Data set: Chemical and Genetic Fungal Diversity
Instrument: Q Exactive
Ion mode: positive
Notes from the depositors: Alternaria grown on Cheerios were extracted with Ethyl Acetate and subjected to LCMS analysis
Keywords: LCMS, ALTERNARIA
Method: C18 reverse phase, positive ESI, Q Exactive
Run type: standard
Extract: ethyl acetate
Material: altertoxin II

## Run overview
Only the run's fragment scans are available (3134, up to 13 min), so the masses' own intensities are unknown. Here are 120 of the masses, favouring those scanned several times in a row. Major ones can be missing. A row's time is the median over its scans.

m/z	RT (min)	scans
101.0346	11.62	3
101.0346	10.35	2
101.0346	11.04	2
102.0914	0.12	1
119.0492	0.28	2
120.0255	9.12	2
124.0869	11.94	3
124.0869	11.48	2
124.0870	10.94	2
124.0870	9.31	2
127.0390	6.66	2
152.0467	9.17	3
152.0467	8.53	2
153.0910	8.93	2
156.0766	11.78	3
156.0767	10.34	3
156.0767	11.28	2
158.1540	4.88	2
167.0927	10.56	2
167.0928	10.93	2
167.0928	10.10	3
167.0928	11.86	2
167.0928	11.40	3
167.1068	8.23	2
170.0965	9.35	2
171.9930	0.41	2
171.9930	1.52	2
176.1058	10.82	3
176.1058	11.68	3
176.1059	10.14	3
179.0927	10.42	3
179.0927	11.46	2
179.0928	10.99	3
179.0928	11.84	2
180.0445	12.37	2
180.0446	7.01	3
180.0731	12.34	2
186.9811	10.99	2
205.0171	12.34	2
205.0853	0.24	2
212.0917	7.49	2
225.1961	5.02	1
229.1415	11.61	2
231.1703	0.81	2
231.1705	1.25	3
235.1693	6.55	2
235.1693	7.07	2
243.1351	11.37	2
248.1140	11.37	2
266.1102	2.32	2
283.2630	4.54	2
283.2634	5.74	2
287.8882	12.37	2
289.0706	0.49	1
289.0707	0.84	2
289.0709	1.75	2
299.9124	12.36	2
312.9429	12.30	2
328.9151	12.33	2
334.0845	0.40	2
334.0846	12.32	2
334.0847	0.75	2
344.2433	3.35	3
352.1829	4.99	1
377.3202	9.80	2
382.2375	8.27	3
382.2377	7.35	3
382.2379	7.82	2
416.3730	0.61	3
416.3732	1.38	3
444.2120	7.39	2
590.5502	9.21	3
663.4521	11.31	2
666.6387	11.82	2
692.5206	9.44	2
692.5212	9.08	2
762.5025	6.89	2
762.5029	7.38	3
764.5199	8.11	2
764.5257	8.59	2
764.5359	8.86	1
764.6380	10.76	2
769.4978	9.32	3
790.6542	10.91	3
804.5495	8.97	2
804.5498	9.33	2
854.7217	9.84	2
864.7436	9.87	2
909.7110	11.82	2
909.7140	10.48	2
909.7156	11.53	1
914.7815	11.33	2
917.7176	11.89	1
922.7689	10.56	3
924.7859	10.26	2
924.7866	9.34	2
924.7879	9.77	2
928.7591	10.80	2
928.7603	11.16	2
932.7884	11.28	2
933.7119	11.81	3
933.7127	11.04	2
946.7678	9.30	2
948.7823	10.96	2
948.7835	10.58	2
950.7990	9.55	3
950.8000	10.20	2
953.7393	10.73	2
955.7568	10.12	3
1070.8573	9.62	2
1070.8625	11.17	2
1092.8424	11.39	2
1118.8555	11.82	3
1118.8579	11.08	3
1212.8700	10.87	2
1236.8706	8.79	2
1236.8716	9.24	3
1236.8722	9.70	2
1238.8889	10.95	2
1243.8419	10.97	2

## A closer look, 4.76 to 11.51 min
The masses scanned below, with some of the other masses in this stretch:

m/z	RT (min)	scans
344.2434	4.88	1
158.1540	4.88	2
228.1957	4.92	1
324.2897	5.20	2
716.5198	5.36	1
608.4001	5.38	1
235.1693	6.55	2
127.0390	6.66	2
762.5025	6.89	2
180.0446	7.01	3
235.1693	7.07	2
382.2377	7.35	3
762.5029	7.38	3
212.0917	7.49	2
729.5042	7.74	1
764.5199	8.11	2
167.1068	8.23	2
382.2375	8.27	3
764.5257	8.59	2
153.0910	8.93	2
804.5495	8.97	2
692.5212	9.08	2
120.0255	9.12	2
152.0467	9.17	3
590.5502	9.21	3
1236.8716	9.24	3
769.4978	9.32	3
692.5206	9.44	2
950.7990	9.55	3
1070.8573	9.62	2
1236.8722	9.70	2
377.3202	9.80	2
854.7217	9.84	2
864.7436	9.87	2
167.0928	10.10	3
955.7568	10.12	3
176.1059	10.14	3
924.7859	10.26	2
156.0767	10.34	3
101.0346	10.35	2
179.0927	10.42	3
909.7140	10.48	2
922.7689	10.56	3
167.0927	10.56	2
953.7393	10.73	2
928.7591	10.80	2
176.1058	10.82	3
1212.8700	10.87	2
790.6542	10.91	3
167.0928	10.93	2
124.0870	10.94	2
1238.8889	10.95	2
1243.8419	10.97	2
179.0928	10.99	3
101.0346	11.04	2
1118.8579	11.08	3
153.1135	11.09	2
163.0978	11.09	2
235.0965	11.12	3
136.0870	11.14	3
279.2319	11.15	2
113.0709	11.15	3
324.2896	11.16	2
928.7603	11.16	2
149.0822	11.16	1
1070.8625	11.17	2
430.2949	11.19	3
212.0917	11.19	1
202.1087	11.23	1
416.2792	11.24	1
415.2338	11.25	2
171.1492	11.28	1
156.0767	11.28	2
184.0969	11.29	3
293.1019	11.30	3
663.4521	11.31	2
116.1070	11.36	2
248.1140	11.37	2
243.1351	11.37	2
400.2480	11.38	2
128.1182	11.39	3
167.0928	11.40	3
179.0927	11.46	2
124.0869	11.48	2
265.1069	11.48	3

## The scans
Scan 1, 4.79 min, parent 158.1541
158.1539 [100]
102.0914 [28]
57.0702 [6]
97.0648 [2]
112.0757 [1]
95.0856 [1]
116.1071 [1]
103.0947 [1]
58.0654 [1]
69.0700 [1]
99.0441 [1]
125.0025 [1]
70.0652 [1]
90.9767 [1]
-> Ion C9H20NO+, likely [M+H]+ of C9H19NO; structure open. Estimated probability 0.95.
Peaks:
  158.1539 C9H20NO+ precursor
  116.1071 C6H14NO+
  102.0914 C5H12NO+
  95.0856 C7H11+
  57.0702 C4H9+

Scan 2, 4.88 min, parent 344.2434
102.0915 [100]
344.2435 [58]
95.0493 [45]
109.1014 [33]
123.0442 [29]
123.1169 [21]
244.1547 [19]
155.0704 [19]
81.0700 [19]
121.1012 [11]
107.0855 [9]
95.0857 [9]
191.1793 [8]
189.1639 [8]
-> Tentative composition C18H34NO5+. Estimated probability 0.61.
Peaks:
  344.2435 C18H34NO5+ precursor
  244.1547 C12H22NO4+
  191.1793 C14H23+
  189.1639 C14H21+
  155.0704 C8H11O3+
  123.1169 C9H15+
  123.0442 C7H7O2+
  121.1012 C9H13+
  109.1014 C8H13+
  107.0855 C8H11+
  102.0915 C5H12NO+
  95.0857 C7H11+
  95.0493 C6H7O+
  81.0700 C6H9+

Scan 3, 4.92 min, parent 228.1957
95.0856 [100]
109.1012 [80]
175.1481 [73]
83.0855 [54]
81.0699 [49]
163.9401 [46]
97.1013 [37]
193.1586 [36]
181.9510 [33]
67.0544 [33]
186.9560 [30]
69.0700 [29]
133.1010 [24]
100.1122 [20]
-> Composition C13H26NO2+; not identified further. Estimated probability 1.00.
Peaks:
  193.1586 C13H21O+
  175.1481 C13H19+
  133.1010 C10H13+
  109.1012 C8H13+
  100.1122 C6H14N+
  97.1013 C7H13+
  95.0856 C7H11+
  83.0855 C6H11+
  81.0699 C6H9+
  69.0700 C5H9+
  67.0544 C5H7+

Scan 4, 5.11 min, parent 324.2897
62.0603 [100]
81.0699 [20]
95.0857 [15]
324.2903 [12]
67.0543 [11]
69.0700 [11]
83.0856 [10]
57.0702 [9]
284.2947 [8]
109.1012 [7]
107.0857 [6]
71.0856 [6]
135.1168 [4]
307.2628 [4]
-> Lipid NAE 18:2 (C20H37NO2, [M+H]+); chains and positions are not fixed. Estimated probability 0.96.
Peaks:
  324.2903 C20H38NO2+ precursor
  109.1012 C8H13+
  107.0857 C8H11+
  95.0857 C7H11+
  83.0856 C6H11+
  81.0699 C6H9+
  71.0856 C5H11+
  69.0700 C5H9+
  67.0543 C5H7+
  62.0603 C2H8NO+
  57.0702 C4H9+

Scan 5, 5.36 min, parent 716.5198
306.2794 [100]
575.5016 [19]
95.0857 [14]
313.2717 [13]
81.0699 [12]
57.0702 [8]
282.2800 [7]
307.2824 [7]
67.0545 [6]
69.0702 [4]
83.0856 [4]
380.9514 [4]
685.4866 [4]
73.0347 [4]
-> Lipid PE 34:2 (C39H74NO8P, [M+H]+); chains and positions are not fixed. Estimated probability 0.90.
Peaks:
  575.5016 C37H67O4+
  306.2794 C20H36NO+
  282.2800 C18H36NO+
  95.0857 C7H11+
  83.0856 C6H11+
  81.0699 C6H9+
  69.0702 C5H9+
  67.0545 C5H7+
  57.0702 C4H9+

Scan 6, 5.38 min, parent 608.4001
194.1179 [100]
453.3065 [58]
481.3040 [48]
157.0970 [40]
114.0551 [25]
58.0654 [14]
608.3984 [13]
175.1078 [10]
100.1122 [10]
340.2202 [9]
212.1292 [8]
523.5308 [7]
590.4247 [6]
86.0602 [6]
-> Ion C31H54N5O7+, likely [M+H]+ of C31H53N5O7; structure open. Estimated probability 0.97. Likely class: Peptidomimetics.
Peaks:
  608.3984 C31H54N5O7+ precursor
  481.3040 C26H43NO7+•
  453.3065 C23H41N4O5+
  194.1179 C11H16NO2+
  175.1078 C7H15N2O3+
  157.0970 C7H13N2O2+
  114.0551 C5H8NO2+
  100.1122 C6H14N+
  86.0602 C4H8NO+
  58.0654 C3H8N+
Possible structures for C31H53N5O7 [M+H]+ (probability):
  CCC(C)C1NC(=O)C2CCCN2C(=O)C(C(C)CC)OC(=O)CCNC(=O)C(C)N(C)C(=O)C(C(C)CC)N(C)C1=O (7%)
  CCC(C)C1N=C(O)C2CCCN2C(=O)C(CC(C)C)OC(=O)CCN=C(O)C(C)N(C)C(=O)C(C(C)CC)N(C)C1=O (6%)
  other (87%)

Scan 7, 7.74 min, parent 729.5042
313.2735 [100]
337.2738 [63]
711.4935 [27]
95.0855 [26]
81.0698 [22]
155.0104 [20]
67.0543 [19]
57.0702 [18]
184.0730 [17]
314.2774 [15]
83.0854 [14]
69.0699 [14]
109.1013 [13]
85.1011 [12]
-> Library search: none. No formula scored well. Losses from the precursor: H2O to 711.4935. Low-mass fragments fit 109.1013 C8H13+, 95.0855 C7H11+, 85.1011 C6H13+, 83.0854 C6H11+, 81.0698 C6H9+, 69.0699 C5H9+, 67.0543 C5H7+, 57.0702 C4H9+.

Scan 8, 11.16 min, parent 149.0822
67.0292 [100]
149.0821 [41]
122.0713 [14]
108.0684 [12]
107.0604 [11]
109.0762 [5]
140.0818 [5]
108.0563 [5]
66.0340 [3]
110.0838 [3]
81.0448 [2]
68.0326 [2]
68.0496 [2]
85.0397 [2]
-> Composition C7H9N4+; not identified further. Estimated probability 1.00.
Peaks:
  149.0821 C7H9N4+ precursor
  122.0713 C6H8N3+
  109.0762 C6H9N2+
  108.0684 C6H8N2+•
  108.0563 C5H6N3+
  107.0604 C6H7N2+
  67.0292 C3H3N2+

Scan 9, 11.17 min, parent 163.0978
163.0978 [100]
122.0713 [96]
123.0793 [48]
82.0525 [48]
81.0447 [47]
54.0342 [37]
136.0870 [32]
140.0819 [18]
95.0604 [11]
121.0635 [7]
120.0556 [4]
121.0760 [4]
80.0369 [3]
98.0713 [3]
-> Composition C8H11N4+; not identified further. Estimated probability 1.00.
Peaks:
  163.0978 C8H11N4+ precursor
  136.0870 C7H10N3+
  123.0793 C6H9N3+•
  122.0713 C6H8N3+
  121.0760 C7H9N2+
  120.0556 C6H6N3+
  95.0604 C5H7N2+
  81.0447 C4H5N2+
  54.0342 C3H4N+

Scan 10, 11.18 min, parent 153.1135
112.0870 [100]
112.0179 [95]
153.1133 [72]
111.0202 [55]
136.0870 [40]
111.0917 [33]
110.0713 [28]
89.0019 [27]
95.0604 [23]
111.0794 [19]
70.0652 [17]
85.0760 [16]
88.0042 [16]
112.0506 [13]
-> Composition C7H13N4+; not identified further. Estimated probability 0.97.
Peaks:
  153.1133 C7H13N4+ precursor
  136.0870 C7H10N3+
  112.0870 C5H10N3+
  111.0917 C6H11N2+
  110.0713 C5H8N3+
  95.0604 C5H7N2+
  85.0760 C4H9N2+
  70.0652 C4H8N+

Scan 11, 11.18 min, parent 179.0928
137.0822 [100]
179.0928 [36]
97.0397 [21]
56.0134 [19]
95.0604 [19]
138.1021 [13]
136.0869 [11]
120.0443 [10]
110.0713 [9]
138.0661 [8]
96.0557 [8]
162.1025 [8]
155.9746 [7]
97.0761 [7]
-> Composition C8H11N4O+; not identified further. Estimated probability 0.97.
Peaks:
  179.0928 C8H11N4O+ precursor
  138.0661 C6H8N3O+
  137.0822 C6H9N4+
  136.0869 C7H10N3+
  120.0443 C7H6NO+
  110.0713 C5H8N3+
  97.0761 C5H9N2+
  97.0397 C4H5N2O+
  96.0557 C4H6N3+
  95.0604 C5H7N2+
  56.0134 C2H2NO+

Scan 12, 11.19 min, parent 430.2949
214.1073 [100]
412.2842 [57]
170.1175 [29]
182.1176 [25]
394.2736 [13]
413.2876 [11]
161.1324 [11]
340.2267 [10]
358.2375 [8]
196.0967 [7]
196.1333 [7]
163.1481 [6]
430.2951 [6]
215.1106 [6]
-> Level 2: C26H39NO4 | [M+H]+ | CCC(C)c1c(O)c(C(=O)C2C3C(C)CC(C)CC3C=CC2C2(C)OC2C)c(O)n1C.
Peaks:
  430.2951 C26H40NO4+ precursor
  412.2842 C26H38NO3+
  394.2736 C26H36NO2+
  358.2375 C22H32NO3+
  340.2267 C22H30NO2+
  214.1073 C10H16NO4+
  196.1333 C11H18NO2+
  196.0967 C10H14NO3+
  182.1176 C10H16NO2+
  170.1175 C9H16NO2+
  163.1481 C12H19+
  161.1324 C12H17+

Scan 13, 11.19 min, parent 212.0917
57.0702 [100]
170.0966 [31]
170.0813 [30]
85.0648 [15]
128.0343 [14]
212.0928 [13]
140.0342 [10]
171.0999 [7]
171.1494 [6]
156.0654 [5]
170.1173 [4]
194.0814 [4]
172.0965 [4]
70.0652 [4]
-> Composition C10H14NO4+; not identified further. Estimated probability 0.99.
Peaks:
  212.0928 C10H14NO4+ precursor
  170.0813 C8H12NO3+
  156.0654 C7H10NO3+
  140.0342 C6H6NO3+
  128.0343 C5H6NO3+
  85.0648 C5H9O+
  57.0702 C4H9+

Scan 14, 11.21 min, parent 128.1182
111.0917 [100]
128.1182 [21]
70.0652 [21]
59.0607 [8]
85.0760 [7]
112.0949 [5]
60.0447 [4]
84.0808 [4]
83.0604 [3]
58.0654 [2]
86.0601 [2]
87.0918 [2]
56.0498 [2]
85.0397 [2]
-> Composition C6H14N3+; not identified further. Estimated probability 1.00.
Peaks:
  128.1182 C6H14N3+ precursor
  111.0917 C6H11N2+
  85.0760 C4H9N2+
  70.0652 C4H8N+
  59.0607 C2H7N2+
Possible structures for C6H13N3 [M+H]+ (probability):
  2-(2-methyl-4,5-dihydroimidazol-1-yl)ethanamine, CC1=NCCN1CCN (10%)
  other (90%)

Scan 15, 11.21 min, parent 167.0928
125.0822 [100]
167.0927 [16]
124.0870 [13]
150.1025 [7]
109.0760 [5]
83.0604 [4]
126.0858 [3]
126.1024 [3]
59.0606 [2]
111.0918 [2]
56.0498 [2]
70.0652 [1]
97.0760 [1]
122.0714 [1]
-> Ion C7H11N4O+, likely [M+H]+ of C7H10N4O; structure open. Estimated probability 0.95. Likely class: Organonitrogen compounds.
Peaks:
  167.0927 C7H11N4O+ precursor
  125.0822 C5H9N4+
  124.0870 C6H10N3+
  109.0760 C6H9N2+
Possible structures for C7H10N4O [M+H]+ (probability):
  CC(=O)Nc1nc(C)nc(C)n1 (in silico) (6%)
  CC(=O)Nc1nnc(C)c(C)n1 (in silico) (5%)
  N-[6-(methylamino)pyrimidin-4-yl]acetamide, CNc1cc(NC(C)=O)ncn1 (4%)
  other (85%)

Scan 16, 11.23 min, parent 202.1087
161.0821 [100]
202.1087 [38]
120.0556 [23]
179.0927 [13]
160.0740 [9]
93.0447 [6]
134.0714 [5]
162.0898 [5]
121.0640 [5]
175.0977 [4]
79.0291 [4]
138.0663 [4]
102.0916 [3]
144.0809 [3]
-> Composition C10H12N5+; not identified further. Estimated probability 0.99.
Peaks:
  202.1087 C10H12N5+ precursor
  175.0977 C9H11N4+
  161.0821 C8H9N4+
  134.0714 C7H8N3+
  120.0556 C6H6N3+
  93.0447 C5H5N2+
  79.0291 C4H3N2+

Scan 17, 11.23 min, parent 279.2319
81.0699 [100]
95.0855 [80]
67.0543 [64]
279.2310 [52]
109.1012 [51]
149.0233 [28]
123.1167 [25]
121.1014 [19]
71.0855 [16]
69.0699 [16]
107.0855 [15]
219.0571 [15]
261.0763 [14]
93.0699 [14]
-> Composition C18H31O2+; not identified further. Possibly formed in the source. Estimated probability 1.00.
Peaks:
  279.2310 C18H31O2+ precursor
  123.1167 C9H15+
  121.1014 C9H13+
  109.1012 C8H13+
  107.0855 C8H11+
  95.0855 C7H11+
  93.0699 C7H9+
  81.0699 C6H9+
  71.0855 C5H11+
  69.0699 C5H9+
  67.0543 C5H7+

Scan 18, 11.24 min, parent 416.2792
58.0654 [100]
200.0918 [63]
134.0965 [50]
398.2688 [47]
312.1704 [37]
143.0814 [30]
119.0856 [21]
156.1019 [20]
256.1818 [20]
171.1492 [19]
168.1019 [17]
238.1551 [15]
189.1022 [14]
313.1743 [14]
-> Ion C25H38NO4+, likely [M+H]+ of C25H37NO4; structure open. Estimated probability 0.99.
Peaks:
  398.2688 C25H36NO3+
  256.1818 C18H24O+•
  200.0918 C9H14NO4+
  168.1019 C9H14NO2+
  156.1019 C8H14NO2+
  134.0965 C9H12N+
  119.0856 C9H11+
  58.0654 C3H8N+
Possible structures for C25H37NO4 [M+H]+ (probability):
  CC1CC(C)C2C(C=CC(C3(C)OC3C)C2C(=O)C2=C(O)C(C(C)C)N(C)C2=O)C1 (27%)
  other (73%)

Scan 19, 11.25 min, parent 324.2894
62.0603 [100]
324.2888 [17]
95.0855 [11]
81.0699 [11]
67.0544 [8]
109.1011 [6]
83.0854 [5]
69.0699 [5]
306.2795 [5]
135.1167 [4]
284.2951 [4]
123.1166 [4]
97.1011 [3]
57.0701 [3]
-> Lipid NAE 18:2 (C20H37NO2, [M+H]+); chains and positions are not fixed. Estimated probability 0.98.
Peaks:
  324.2888 C20H38NO2+ precursor
  306.2795 C20H36NO+
  135.1167 C10H15+
  109.1011 C8H13+
  95.0855 C7H11+
  83.0854 C6H11+
  81.0699 C6H9+
  69.0699 C5H9+
  67.0544 C5H7+
  62.0603 C2H8NO+

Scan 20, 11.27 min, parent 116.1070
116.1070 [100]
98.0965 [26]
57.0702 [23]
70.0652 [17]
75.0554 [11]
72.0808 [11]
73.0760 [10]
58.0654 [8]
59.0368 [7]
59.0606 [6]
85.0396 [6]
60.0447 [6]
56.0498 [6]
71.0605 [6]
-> Composition C6H14NO+; not identified further. Estimated probability 1.00.
Peaks:
  116.1070 C6H14NO+ precursor
  98.0965 C6H12N+
  72.0808 C4H10N+
  70.0652 C4H8N+
  60.0447 C2H6NO+
  58.0654 C3H8N+
  57.0702 C4H9+
  56.0498 C3H6N+

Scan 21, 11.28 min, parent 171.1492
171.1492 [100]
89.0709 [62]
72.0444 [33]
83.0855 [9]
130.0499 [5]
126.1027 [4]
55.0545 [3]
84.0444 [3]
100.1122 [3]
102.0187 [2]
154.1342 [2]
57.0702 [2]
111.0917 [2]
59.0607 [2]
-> Ion C9H19N2O+, likely [M+H]+ of C9H18N2O; structure open. Estimated probability 0.91.
Peaks:
  171.1492 C9H19N2O+ precursor
  100.1122 C6H14N+
  89.0709 C3H9N2O+
  84.0444 C4H6NO+
  83.0855 C6H11+
  72.0444 C3H6NO+
  55.0545 C4H7+
Possible structures for C9H18N2O [M+H]+ (probability):
  3-Cyclohexyl-1,1-dimethylurea, CN(C)C(=O)NC1CCCCC1 (14%)
  other (86%)

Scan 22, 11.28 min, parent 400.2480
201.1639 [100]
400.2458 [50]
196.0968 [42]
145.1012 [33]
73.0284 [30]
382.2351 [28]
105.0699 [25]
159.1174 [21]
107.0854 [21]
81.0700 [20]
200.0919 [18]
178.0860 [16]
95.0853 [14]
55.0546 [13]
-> Tentative: Altersetin (C24H33NO4, [M+H]+), CC=CC=CC1C=CC2CC(C)CCC2C1(C)C(O)=C1C(=O)C(C(C)O)N=C1O, or a close isomer. Alternative with the same formula: CC=CC=CC1C=CC2CC(C)CCC2C1(C)C(=O)c1c(O)[nH]c(C(C)O)c1O. Class: Organoheterocyclic compounds / Pyrrolines.
Peaks:
  400.2458 C24H34NO4+ precursor
  201.1639 C15H21+
  196.0968 C10H14NO3+
  178.0860 C10H12NO2+
  159.1174 C12H15+
  145.1012 C11H13+
  107.0854 C8H11+
  105.0699 C8H9+
  95.0853 C7H11+
  81.0700 C6H9+

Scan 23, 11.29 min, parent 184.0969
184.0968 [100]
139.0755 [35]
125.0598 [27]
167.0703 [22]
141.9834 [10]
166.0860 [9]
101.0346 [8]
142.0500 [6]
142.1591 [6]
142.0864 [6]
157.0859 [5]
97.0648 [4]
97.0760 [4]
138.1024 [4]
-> Composition C9H14NO3+; not identified further. Estimated probability 0.99.
Peaks:
  184.0968 C9H14NO3+ precursor
  167.0703 C9H11O3+
  166.0860 C9H12NO2+
  157.0859 C8H13O3+
  142.0864 C7H12NO2+
  142.0500 C6H8NO3+
  139.0755 C8H11O2+
  125.0598 C7H9O2+
  97.0648 C6H9O+
Possible structures for C9H13NO3 [M+H]+ (probability):
  3-Aipta, CC(=O)C1=C(O)C(C(C)C)NC1=O (10%)
  other (90%)

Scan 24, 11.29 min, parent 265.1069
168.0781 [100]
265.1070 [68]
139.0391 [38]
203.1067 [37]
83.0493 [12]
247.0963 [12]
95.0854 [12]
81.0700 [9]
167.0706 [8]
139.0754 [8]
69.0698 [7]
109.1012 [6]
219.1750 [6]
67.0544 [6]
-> Composition C14H17O5+; not identified further. Estimated probability 1.00.
Peaks:
  265.1070 C14H17O5+ precursor
  247.0963 C14H15O4+
  203.1067 C13H15O2+
  168.0781 C9H12O3+•
  167.0706 C9H11O3+
  139.0754 C8H11O2+
  139.0391 C7H7O3+
  109.1012 C8H13+
  95.0854 C7H11+
  83.0493 C5H7O+
  81.0700 C6H9+
  69.0698 C5H9+
  67.0544 C5H7+

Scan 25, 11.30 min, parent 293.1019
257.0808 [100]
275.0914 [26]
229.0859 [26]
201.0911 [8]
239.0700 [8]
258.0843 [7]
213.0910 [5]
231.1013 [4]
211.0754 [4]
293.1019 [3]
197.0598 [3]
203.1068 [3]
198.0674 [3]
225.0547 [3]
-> Altenuene, C15H16O6, [M+H]+, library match (level 2). SMILES COc1cc(O)c2c(c1)C1=CC(O)C(O)CC1(C)OC2=O. Compound class: Organoheterocyclic compounds / Benzopyrans.
Peaks:
  293.1019 C15H17O6+ precursor
  275.0914 C15H15O5+
  257.0808 C15H13O4+
  239.0700 C15H11O3+
  231.1013 C14H15O3+
  229.0859 C14H13O3+
  225.0547 C14H9O3+
  213.0910 C14H13O2+
  211.0754 C14H11O2+
  203.1068 C13H15O2+
  201.0911 C13H13O2+
  197.0598 C13H9O2+

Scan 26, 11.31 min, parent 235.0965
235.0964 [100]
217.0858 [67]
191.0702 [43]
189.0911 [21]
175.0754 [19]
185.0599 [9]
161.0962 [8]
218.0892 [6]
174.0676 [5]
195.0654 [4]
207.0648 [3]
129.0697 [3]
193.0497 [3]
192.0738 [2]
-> Ion C13H15O4+, likely [M+H]+ of C13H14O4; structure open. Estimated probability 0.84.
Peaks:
  235.0964 C13H15O4+ precursor
  217.0858 C13H13O3+
  207.0648 C11H11O4+
  195.0654 C10H11O4+
  191.0702 C11H11O3+
  189.0911 C12H13O2+
  185.0599 C12H9O2+
  175.0754 C11H11O2+
  161.0962 C11H13O+

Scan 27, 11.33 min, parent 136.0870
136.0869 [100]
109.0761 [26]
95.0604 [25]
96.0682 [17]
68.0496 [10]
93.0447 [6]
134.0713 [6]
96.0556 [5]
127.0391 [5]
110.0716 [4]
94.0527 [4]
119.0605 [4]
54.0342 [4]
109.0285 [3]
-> Composition C7H10N3+; not identified further. Estimated probability 1.00.
Peaks:
  136.0869 C7H10N3+ precursor
  119.0605 C7H7N2+
  110.0716 C5H8N3+
  109.0761 C6H9N2+
  96.0556 C4H6N3+
  95.0604 C5H7N2+
  94.0527 C5H6N2+•
  93.0447 C5H5N2+
  68.0496 C4H6N+
  54.0342 C3H4N+

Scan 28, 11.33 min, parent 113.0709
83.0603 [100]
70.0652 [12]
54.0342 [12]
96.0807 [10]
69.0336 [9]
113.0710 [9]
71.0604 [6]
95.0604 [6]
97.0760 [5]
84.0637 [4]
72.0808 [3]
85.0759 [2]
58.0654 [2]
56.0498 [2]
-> Composition C5H9N2O+; not identified further. Estimated probability 1.00.
Peaks:
  113.0710 C5H9N2O+ precursor
  95.0604 C5H7N2+
  83.0603 C4H7N2+
  71.0604 C3H7N2+
  70.0652 C4H8N+
  69.0336 C4H5O+
  54.0342 C3H4N+

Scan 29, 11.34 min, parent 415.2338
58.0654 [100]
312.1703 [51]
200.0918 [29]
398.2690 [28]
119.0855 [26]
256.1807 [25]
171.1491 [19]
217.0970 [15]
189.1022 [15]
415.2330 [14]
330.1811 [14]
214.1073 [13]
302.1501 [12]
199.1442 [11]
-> C22H30N4O4, [M+H]+: Tentoxin or an isomer (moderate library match). CC(C)CC1NC(=O)C(C)N(C)C(=O)CNC(=O)C(=Cc2ccccc2)N(C)C1=O. Compound class: Organic acids and derivatives / Carboxylic acids and derivatives.
Peaks:
  415.2330 C22H31N4O4+ precursor
  330.1811 C18H24N3O3+
  312.1703 C18H22N3O2+
  302.1501 C16H20N3O3+
  256.1807 C16H22N3+
  217.0970 C12H13N2O2+
  199.1442 C10H19N2O2+
  189.1022 C11H13N2O+
  171.1491 C9H19N2O+
  58.0654 C3H8N+

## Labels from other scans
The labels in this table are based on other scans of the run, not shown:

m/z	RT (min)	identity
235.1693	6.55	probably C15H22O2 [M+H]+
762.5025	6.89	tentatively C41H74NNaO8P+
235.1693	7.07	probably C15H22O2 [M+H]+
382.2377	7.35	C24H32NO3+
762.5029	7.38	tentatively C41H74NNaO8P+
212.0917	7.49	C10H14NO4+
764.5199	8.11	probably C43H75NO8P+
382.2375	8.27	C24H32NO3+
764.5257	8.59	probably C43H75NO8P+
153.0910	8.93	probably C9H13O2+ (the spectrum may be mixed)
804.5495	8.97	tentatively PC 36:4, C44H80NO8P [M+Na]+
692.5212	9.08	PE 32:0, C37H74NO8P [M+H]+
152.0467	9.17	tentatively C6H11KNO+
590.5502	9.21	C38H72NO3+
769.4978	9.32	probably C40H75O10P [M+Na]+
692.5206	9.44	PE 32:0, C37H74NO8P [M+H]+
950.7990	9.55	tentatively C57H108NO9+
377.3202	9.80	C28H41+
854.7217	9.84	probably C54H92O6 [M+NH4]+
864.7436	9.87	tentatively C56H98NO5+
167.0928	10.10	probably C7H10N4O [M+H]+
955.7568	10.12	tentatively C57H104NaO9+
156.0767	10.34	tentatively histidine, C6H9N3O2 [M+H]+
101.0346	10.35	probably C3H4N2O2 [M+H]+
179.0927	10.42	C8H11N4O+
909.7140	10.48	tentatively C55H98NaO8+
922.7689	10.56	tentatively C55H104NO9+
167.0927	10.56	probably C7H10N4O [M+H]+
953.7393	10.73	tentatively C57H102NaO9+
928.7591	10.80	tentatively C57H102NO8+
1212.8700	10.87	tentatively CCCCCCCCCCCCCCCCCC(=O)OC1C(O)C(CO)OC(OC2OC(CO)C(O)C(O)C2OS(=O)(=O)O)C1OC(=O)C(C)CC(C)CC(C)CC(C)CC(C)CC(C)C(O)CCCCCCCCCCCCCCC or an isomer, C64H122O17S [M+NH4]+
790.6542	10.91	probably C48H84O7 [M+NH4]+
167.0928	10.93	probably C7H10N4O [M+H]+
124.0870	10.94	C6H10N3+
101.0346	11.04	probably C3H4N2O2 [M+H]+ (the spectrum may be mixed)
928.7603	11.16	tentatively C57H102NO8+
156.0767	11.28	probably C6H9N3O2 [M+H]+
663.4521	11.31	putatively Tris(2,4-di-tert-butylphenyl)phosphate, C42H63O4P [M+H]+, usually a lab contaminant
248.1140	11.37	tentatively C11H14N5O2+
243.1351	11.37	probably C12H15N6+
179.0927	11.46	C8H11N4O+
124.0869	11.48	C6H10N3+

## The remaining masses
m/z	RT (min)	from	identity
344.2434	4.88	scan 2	tentatively C18H34NO5+
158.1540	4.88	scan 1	probably C9H19NO [M+H]+
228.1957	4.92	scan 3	C13H26NO2+
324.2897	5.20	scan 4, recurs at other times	NAE 18:2, C20H37NO2 [M+H]+ (perhaps background, or a peak's tail)
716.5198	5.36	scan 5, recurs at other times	PE 34:2, C39H74NO8P [M+H]+ (perhaps background, or a peak's tail)
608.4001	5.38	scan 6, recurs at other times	probably C31H53N5O7 [M+H]+ (perhaps background, or a peak's tail)
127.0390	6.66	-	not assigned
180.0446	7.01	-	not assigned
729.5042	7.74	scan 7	not assigned
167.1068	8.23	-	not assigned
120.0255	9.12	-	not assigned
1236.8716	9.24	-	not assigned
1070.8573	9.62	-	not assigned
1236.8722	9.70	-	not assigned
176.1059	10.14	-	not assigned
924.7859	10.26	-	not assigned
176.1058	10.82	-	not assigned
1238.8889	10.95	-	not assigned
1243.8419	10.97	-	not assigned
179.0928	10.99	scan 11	C8H11N4O+
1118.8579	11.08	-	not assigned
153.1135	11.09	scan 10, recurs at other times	C7H13N4+ (perhaps background, or a peak's tail)
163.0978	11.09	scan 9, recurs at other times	C8H11N4+ (perhaps background, or a peak's tail)
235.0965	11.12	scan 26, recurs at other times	probably C13H14O4 [M+H]+ (perhaps background, or a peak's tail)
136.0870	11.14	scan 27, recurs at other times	C7H10N3+ (perhaps background, or a peak's tail)
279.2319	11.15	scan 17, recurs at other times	C18H31O2+ (perhaps background, or a peak's tail)
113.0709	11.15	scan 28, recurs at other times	C5H9N2O+ (perhaps background, or a peak's tail)
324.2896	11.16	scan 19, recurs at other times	NAE 18:2, C20H37NO2 [M+H]+ (perhaps background, or a peak's tail)
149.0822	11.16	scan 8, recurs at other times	C7H9N4+ (perhaps background, or a peak's tail)
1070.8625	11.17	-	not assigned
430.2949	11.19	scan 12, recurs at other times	putatively CCC(C)c1c(O)c(C(=O)C2C3C(C)CC(C)CC3C=CC2C2(C)OC2C)c(O)n1C, C26H39NO4 [M+H]+ (perhaps background, or a peak's tail)
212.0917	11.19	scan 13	C10H14NO4+
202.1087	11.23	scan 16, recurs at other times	C10H12N5+ (perhaps background, or a peak's tail)
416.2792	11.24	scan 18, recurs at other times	probably C25H37NO4 [M+H]+ (perhaps background, or a peak's tail)
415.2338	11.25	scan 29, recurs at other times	tentatively Tentoxin or an isomer, C22H30N4O4 [M+H]+ (perhaps background, or a peak's tail)
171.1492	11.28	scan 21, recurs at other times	probably C9H18N2O [M+H]+ (perhaps background, or a peak's tail)
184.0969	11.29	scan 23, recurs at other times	C9H14NO3+ (perhaps background, or a peak's tail)
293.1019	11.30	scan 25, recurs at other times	putatively Altenuene, C15H16O6 [M+H]+ (perhaps background, or a peak's tail)
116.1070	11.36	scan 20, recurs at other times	C6H14NO+ (perhaps background, or a peak's tail)
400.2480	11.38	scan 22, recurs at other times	tentatively Altersetin or an isomer, C24H33NO4 [M+H]+ (perhaps background, or a peak's tail)
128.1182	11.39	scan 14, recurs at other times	C6H14N3+ (perhaps background, or a peak's tail)
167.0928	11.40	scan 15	probably C7H10N4O [M+H]+
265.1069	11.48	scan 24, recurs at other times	C14H17O5+ (perhaps background, or a peak's tail)